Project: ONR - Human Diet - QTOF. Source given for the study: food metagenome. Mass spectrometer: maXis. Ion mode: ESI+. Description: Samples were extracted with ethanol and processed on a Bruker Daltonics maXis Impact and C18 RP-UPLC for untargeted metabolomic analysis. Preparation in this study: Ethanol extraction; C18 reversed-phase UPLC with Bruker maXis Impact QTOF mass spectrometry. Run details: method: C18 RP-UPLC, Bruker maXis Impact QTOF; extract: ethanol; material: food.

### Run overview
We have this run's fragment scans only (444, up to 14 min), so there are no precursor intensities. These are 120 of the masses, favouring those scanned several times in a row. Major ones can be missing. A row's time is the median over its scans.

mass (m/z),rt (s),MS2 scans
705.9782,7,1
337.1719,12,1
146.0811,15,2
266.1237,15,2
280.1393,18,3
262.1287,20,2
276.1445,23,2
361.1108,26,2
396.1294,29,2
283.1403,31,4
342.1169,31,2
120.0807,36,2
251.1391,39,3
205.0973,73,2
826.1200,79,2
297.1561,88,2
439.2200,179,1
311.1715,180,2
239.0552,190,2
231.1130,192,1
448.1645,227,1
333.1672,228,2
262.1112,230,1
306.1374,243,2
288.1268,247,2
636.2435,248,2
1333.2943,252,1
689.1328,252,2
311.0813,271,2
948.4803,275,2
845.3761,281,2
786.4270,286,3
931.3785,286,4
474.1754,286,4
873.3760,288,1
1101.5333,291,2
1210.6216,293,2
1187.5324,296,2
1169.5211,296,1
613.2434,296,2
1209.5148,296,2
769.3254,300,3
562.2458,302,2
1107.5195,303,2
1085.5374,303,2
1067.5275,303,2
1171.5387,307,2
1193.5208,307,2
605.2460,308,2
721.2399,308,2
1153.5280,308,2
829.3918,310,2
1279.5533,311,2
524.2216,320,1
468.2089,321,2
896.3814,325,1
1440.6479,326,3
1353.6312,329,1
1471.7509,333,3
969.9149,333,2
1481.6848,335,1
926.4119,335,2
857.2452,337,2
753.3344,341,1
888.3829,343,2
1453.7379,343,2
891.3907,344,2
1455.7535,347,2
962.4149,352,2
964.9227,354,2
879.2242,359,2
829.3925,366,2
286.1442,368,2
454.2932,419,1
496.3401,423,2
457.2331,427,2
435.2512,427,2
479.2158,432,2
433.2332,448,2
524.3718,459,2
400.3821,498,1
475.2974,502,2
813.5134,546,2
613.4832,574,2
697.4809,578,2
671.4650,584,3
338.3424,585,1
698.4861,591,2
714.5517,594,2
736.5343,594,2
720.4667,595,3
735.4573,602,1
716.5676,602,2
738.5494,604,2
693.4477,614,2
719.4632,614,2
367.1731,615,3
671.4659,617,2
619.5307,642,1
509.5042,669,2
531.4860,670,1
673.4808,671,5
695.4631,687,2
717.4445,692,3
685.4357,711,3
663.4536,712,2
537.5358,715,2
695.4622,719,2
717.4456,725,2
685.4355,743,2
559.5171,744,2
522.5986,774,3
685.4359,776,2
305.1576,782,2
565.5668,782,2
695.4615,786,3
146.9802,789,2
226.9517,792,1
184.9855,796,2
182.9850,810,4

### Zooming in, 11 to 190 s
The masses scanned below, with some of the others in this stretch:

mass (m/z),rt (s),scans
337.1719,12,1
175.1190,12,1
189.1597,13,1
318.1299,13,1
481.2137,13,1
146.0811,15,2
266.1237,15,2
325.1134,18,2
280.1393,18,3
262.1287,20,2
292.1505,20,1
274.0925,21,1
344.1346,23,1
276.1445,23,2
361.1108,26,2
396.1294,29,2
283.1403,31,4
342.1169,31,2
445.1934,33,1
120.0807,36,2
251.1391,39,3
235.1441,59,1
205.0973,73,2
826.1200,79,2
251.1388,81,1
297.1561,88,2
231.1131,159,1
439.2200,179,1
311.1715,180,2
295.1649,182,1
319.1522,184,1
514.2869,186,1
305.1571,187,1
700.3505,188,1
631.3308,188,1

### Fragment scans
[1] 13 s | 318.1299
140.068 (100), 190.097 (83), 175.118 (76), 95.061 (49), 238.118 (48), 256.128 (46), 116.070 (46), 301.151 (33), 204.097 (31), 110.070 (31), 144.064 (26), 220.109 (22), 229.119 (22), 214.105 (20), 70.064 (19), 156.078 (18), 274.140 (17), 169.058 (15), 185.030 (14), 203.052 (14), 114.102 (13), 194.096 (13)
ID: Mass differences fit CO2 to 274.140, C6H10O5 to 156.078. Small ions: 116.070 C5H10NO2+, 95.061 C5H7N2+. Formula: undetermined. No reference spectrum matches.

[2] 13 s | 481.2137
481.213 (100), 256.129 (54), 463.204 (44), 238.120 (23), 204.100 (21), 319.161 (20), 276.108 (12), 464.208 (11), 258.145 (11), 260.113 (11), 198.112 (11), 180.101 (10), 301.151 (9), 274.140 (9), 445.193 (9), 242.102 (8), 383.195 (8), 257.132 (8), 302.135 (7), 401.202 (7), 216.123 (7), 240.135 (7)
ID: Mass differences fit H2O to 463.204, 2 H2O to 445.193, C6H10O5 to 319.161, C6H12O6 to 301.151. Assigned ions: 463.204 C18H31N4O10+, 319.161 C12H23N4O6+, 256.129 C11H18N3O4+. Ion C18H33N4O11+, likely [M+H]+ of C18H32N4O11; structure open. Estimated probability 0.90.

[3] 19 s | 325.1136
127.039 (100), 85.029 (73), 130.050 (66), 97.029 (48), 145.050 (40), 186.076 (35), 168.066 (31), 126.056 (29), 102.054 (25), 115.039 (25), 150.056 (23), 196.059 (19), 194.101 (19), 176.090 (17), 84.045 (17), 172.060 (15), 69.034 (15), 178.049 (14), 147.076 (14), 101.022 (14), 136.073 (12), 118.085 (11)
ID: Mass differences fit C6H12O6 to 145.050. Fragments: 127.039 C6H7O3+, 85.029 C4H5O2+. Ion formula C12H21O10+; adduct and structure open.

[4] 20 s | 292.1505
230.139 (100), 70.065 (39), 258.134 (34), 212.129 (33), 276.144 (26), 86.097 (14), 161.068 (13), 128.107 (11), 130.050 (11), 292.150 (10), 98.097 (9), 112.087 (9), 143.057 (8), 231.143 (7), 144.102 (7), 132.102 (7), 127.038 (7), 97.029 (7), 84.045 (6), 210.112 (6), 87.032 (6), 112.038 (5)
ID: Small ions: 130.050 C5H8NO3+, 128.107 C7H14NO+, 98.097 C6H12N+, 86.097 C5H12N+, 70.065 C4H8N+. Formula: undetermined. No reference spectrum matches.

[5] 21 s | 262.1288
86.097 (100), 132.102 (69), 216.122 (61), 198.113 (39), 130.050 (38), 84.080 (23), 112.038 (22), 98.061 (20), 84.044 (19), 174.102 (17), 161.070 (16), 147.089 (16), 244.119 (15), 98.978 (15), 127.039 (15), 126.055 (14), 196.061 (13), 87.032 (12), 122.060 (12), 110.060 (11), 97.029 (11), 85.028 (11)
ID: Mass differences fit CH2O2 to 216.122, CH2O2 + H2O to 198.113, C6H8O6 to 86.097. Peaks explained: 216.122 C10H18NO4+, 132.102 C6H14NO2+, 86.097 C5H12N+. Ion C11H20NO6+, likely [M+H]+ of C11H19NO6; structure open. Estimated probability 0.80. Class: Carboxylic acids and derivatives.

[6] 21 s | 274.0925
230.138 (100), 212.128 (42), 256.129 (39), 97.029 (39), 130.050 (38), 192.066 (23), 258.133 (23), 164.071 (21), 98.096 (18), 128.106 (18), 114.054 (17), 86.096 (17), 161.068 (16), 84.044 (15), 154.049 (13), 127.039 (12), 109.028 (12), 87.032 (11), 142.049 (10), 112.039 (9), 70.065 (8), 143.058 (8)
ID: Mass differences fit C5H8O4 to 142.049. Ion formula C11H16NO7+; adduct and structure open. This scan alone may not settle the call. Estimated probability 0.96.
Possible structures for C11H17NO8 [M+H-H2O]+ (probability):
- O=C(O)C1CCC(=O)N1CC1(O)OCC(O)C(O)C1O (7%)
- N-Fructosyl pyroglutamate, O=C(O)C1CCC(=O)N1CC1(O)OC(CO)C(O)C1O (7%)
- something else (86%)

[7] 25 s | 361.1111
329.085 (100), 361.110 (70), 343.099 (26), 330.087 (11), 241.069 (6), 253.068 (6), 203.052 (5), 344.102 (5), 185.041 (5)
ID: Mass differences fit H2O to 343.099, CH4O to 329.085. Fragments: 343.099 C13H20NaO9+, 329.085 C12H18NaO9+, 253.068 C10H14NaO6+, 241.069 C9H14NaO6+, 203.052 C6H12NaO6+. Ion C13H22NaO10+, likely [M+Na]+ of C13H22O10; structure open. Estimated probability 0.88.

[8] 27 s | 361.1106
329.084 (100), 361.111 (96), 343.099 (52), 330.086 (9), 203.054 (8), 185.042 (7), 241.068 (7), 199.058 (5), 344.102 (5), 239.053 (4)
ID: Mass differences fit H2O to 343.099, CH4O to 329.084. Ion C13H22NaO10+, likely [M+Na]+ of C13H22O10; structure open. Estimated probability 0.87.

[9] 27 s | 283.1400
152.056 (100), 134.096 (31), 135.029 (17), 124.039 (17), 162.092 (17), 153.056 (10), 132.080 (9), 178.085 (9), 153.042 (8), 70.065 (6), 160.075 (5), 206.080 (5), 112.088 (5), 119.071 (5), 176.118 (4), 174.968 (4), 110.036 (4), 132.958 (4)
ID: Best ion formula, uncertain: C12H19N4O4+. This scan alone may not settle the call. Some main peaks are unassigned, so the spectrum may be mixed.

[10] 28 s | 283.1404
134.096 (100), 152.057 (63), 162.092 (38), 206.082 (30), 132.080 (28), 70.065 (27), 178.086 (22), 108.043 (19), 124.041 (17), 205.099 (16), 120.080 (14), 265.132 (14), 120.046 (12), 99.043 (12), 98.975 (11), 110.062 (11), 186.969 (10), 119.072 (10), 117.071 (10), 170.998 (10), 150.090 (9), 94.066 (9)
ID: Small ions: 134.096 C9H12N+, 132.080 C9H10N+, 94.066 C6H8N+, 70.065 C4H8N+. Formula: undetermined. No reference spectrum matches.

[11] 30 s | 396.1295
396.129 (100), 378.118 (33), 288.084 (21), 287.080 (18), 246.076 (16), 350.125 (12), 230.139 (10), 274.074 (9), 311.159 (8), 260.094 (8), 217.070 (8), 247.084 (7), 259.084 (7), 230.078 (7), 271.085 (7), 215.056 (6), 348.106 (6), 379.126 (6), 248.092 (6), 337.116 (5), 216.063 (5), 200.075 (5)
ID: Mass differences fit H2O to 378.118. Formula: undetermined. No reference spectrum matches.

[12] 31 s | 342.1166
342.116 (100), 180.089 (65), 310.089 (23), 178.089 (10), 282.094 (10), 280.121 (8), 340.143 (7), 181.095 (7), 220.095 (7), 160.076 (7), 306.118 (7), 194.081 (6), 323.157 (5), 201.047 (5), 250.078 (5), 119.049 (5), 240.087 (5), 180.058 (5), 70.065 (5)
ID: Mass differences fit CH4O to 310.089, C2H4O2 to 282.094. Small ions: 70.065 C4H8N+. Formula: undetermined. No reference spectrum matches.

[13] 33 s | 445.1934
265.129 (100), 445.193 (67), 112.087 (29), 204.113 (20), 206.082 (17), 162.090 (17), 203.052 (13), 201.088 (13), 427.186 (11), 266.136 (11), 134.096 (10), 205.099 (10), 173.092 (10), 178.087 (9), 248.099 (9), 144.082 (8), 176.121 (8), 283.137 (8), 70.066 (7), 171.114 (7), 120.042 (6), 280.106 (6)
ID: Mass differences fit C6H12O6 to 265.129. Small ions: 173.092 C7H13N2O3+, 134.096 C9H12N+, 112.087 C5H10N3+. Formula: undetermined. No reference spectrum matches.

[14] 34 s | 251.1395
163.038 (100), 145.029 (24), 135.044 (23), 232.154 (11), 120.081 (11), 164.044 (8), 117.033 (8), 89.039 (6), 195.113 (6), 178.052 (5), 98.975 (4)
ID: Peaks explained: 195.113 C10H15N2O2+, 163.038 C9H7O3+, 135.044 C8H7O2+, 120.081 C8H10N+, 117.033 C8H5O+, 89.039 C7H5+. Likely Caffeoyl putrescin, NCCCCNC(=O)C=Cc1ccc(O)c(O)c1 (C13H18N2O3, [M+H]+). Estimated probability 0.86. Class: Cinnamic acids and derivatives.
Possible structures for C13H18N2O3 [M+H]+ (probability):
- Caffeoyl putrescin, NCCCCNC(=O)C=Cc1ccc(O)c(O)c1 (86%)
- something else (14%)

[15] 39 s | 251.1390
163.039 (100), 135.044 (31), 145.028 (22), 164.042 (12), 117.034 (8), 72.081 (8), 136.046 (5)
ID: Assigned ions: 163.039 C9H7O3+, 135.044 C8H7O2+, 117.034 C8H5O+, 72.081 C4H10N+. Likely Caffeoyl putrescin, NCCCCNC(=O)C=Cc1ccc(O)c(O)c1 (C13H18N2O3, [M+H]+). Estimated probability 0.87. Class: Cinnamic acids and derivatives.
Possible structures for C13H18N2O3 [M+H]+ (probability):
- Caffeoyl putrescin, NCCCCNC(=O)C=Cc1ccc(O)c(O)c1 (87%)
- something else (13%)

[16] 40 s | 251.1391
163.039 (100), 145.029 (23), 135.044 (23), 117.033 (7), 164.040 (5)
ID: Assigned product ions: 163.039 C9H7O3+, 135.044 C8H7O2+. Likely Caffeoyl putrescin, NCCCCNC(=O)C=Cc1ccc(O)c(O)c1 (C13H18N2O3, [M+H]+). Estimated probability 0.88. Class: Cinnamic acids and derivatives.
Possible structures for C13H18N2O3 [M+H]+ (probability):
- Caffeoyl putrescin, NCCCCNC(=O)C=Cc1ccc(O)c(O)c1 (88%)
- something else (12%)

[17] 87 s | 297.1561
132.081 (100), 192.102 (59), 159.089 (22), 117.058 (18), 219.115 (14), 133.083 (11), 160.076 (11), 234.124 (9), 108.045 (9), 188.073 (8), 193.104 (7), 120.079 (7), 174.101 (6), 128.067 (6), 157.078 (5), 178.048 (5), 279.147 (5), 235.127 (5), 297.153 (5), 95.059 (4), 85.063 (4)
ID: Fragment formulas: 192.102 C11H14NO2+, 160.076 C10H10NO+, 132.081 C9H10N+. Best ion formula, uncertain: C13H21N4O4+. Estimated probability 0.58.
Possible structures for C13H20N4O4 [M+H]+ (probability):
- COC(=O)C(CCCNC(=N)N)n1c(C=O)ccc1CO (in silico) (15%)
- something else (85%)

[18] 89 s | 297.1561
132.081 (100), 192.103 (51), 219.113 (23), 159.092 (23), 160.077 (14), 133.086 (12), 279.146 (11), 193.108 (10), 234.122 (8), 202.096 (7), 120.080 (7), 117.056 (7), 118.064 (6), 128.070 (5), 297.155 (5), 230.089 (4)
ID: Mass differences fit H2O to 279.146. Fragment formulas: 279.146 C13H19N4O3+, 219.113 C12H15N2O2+, 159.092 C10H11N2+, 132.081 C9H10N+. Best ion formula, uncertain: C13H21N4O4+. Estimated probability 0.58.
Possible structures for C13H20N4O4 [M+H]+ (probability):
- COC(=O)C(CCCNC(=N)N)n1c(C=O)ccc1CO (in silico) (15%)
- something else (85%)

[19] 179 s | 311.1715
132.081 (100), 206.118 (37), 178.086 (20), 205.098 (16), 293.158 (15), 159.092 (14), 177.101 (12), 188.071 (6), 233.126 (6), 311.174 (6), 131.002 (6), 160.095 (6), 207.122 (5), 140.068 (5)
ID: Tentative formulas, best first: C14H23N4O4+ 0.89. The first would be C14H22N4O4 as [M+H]+. Assuming C14H23N4O4+: assigned ions: 206.118 C12H16NO2+, 178.086 C10H12NO2+, 132.081 C9H10N+. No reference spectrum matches.

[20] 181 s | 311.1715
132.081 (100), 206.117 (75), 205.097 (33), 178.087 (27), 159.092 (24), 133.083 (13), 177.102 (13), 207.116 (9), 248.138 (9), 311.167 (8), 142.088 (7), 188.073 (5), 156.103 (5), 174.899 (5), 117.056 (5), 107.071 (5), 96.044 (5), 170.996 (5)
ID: Best ion formula, uncertain: C14H23N4O4+. Another ion of the same compound would help confirm this. Estimated probability 0.52.

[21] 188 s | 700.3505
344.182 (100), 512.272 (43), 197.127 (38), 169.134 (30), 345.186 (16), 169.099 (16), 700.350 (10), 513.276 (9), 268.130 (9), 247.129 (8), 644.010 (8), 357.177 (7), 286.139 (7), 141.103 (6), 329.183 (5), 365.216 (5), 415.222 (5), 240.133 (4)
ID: Small ions: 169.134 C9H17N2O+, 141.103 C7H13N2O+. Tentative formulas, best first: C37H49F3N5O3S+ 0.13. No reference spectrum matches.

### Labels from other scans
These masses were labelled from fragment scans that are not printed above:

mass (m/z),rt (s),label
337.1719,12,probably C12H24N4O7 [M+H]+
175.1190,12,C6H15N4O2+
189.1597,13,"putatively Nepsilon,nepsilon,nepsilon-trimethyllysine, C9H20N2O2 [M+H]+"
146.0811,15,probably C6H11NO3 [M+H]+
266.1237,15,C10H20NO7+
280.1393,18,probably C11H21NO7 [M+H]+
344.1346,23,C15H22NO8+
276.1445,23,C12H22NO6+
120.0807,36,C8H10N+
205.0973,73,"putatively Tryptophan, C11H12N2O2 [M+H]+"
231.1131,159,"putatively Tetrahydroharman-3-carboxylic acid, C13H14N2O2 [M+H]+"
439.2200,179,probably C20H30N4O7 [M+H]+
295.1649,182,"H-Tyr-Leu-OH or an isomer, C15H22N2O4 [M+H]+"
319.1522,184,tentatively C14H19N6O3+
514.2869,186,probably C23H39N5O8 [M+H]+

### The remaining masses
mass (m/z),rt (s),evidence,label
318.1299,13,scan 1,unlabelled
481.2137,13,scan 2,probably C18H32N4O11 [M+H]+
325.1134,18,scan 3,probably C12H21O10+
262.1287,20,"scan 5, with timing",probably [M+H-H2O]+ of the molecule that gives 280.1393 (C11H21NO7)
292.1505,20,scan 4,unlabelled
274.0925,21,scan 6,probably C11H16NO7+
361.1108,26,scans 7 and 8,probably C13H22O10 [M+Na]+
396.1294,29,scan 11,unlabelled
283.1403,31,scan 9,tentatively C12H19N4O4+ (the spectrum may be mixed)
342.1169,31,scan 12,unlabelled
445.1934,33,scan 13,unlabelled
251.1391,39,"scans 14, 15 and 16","likely Caffeoyl putrescin, C13H18N2O3 [M+H]+"
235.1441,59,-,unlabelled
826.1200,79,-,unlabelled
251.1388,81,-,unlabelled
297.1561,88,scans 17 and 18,tentatively C13H21N4O4+
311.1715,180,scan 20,tentatively C14H23N4O4+
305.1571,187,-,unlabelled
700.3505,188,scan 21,unlabelled
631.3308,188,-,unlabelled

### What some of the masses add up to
- At 18 s, 2 masses probably come from one molecule, C11H21NO7: 280.1393 [M+H]+ and 262.1287 [M+H-H2O]+.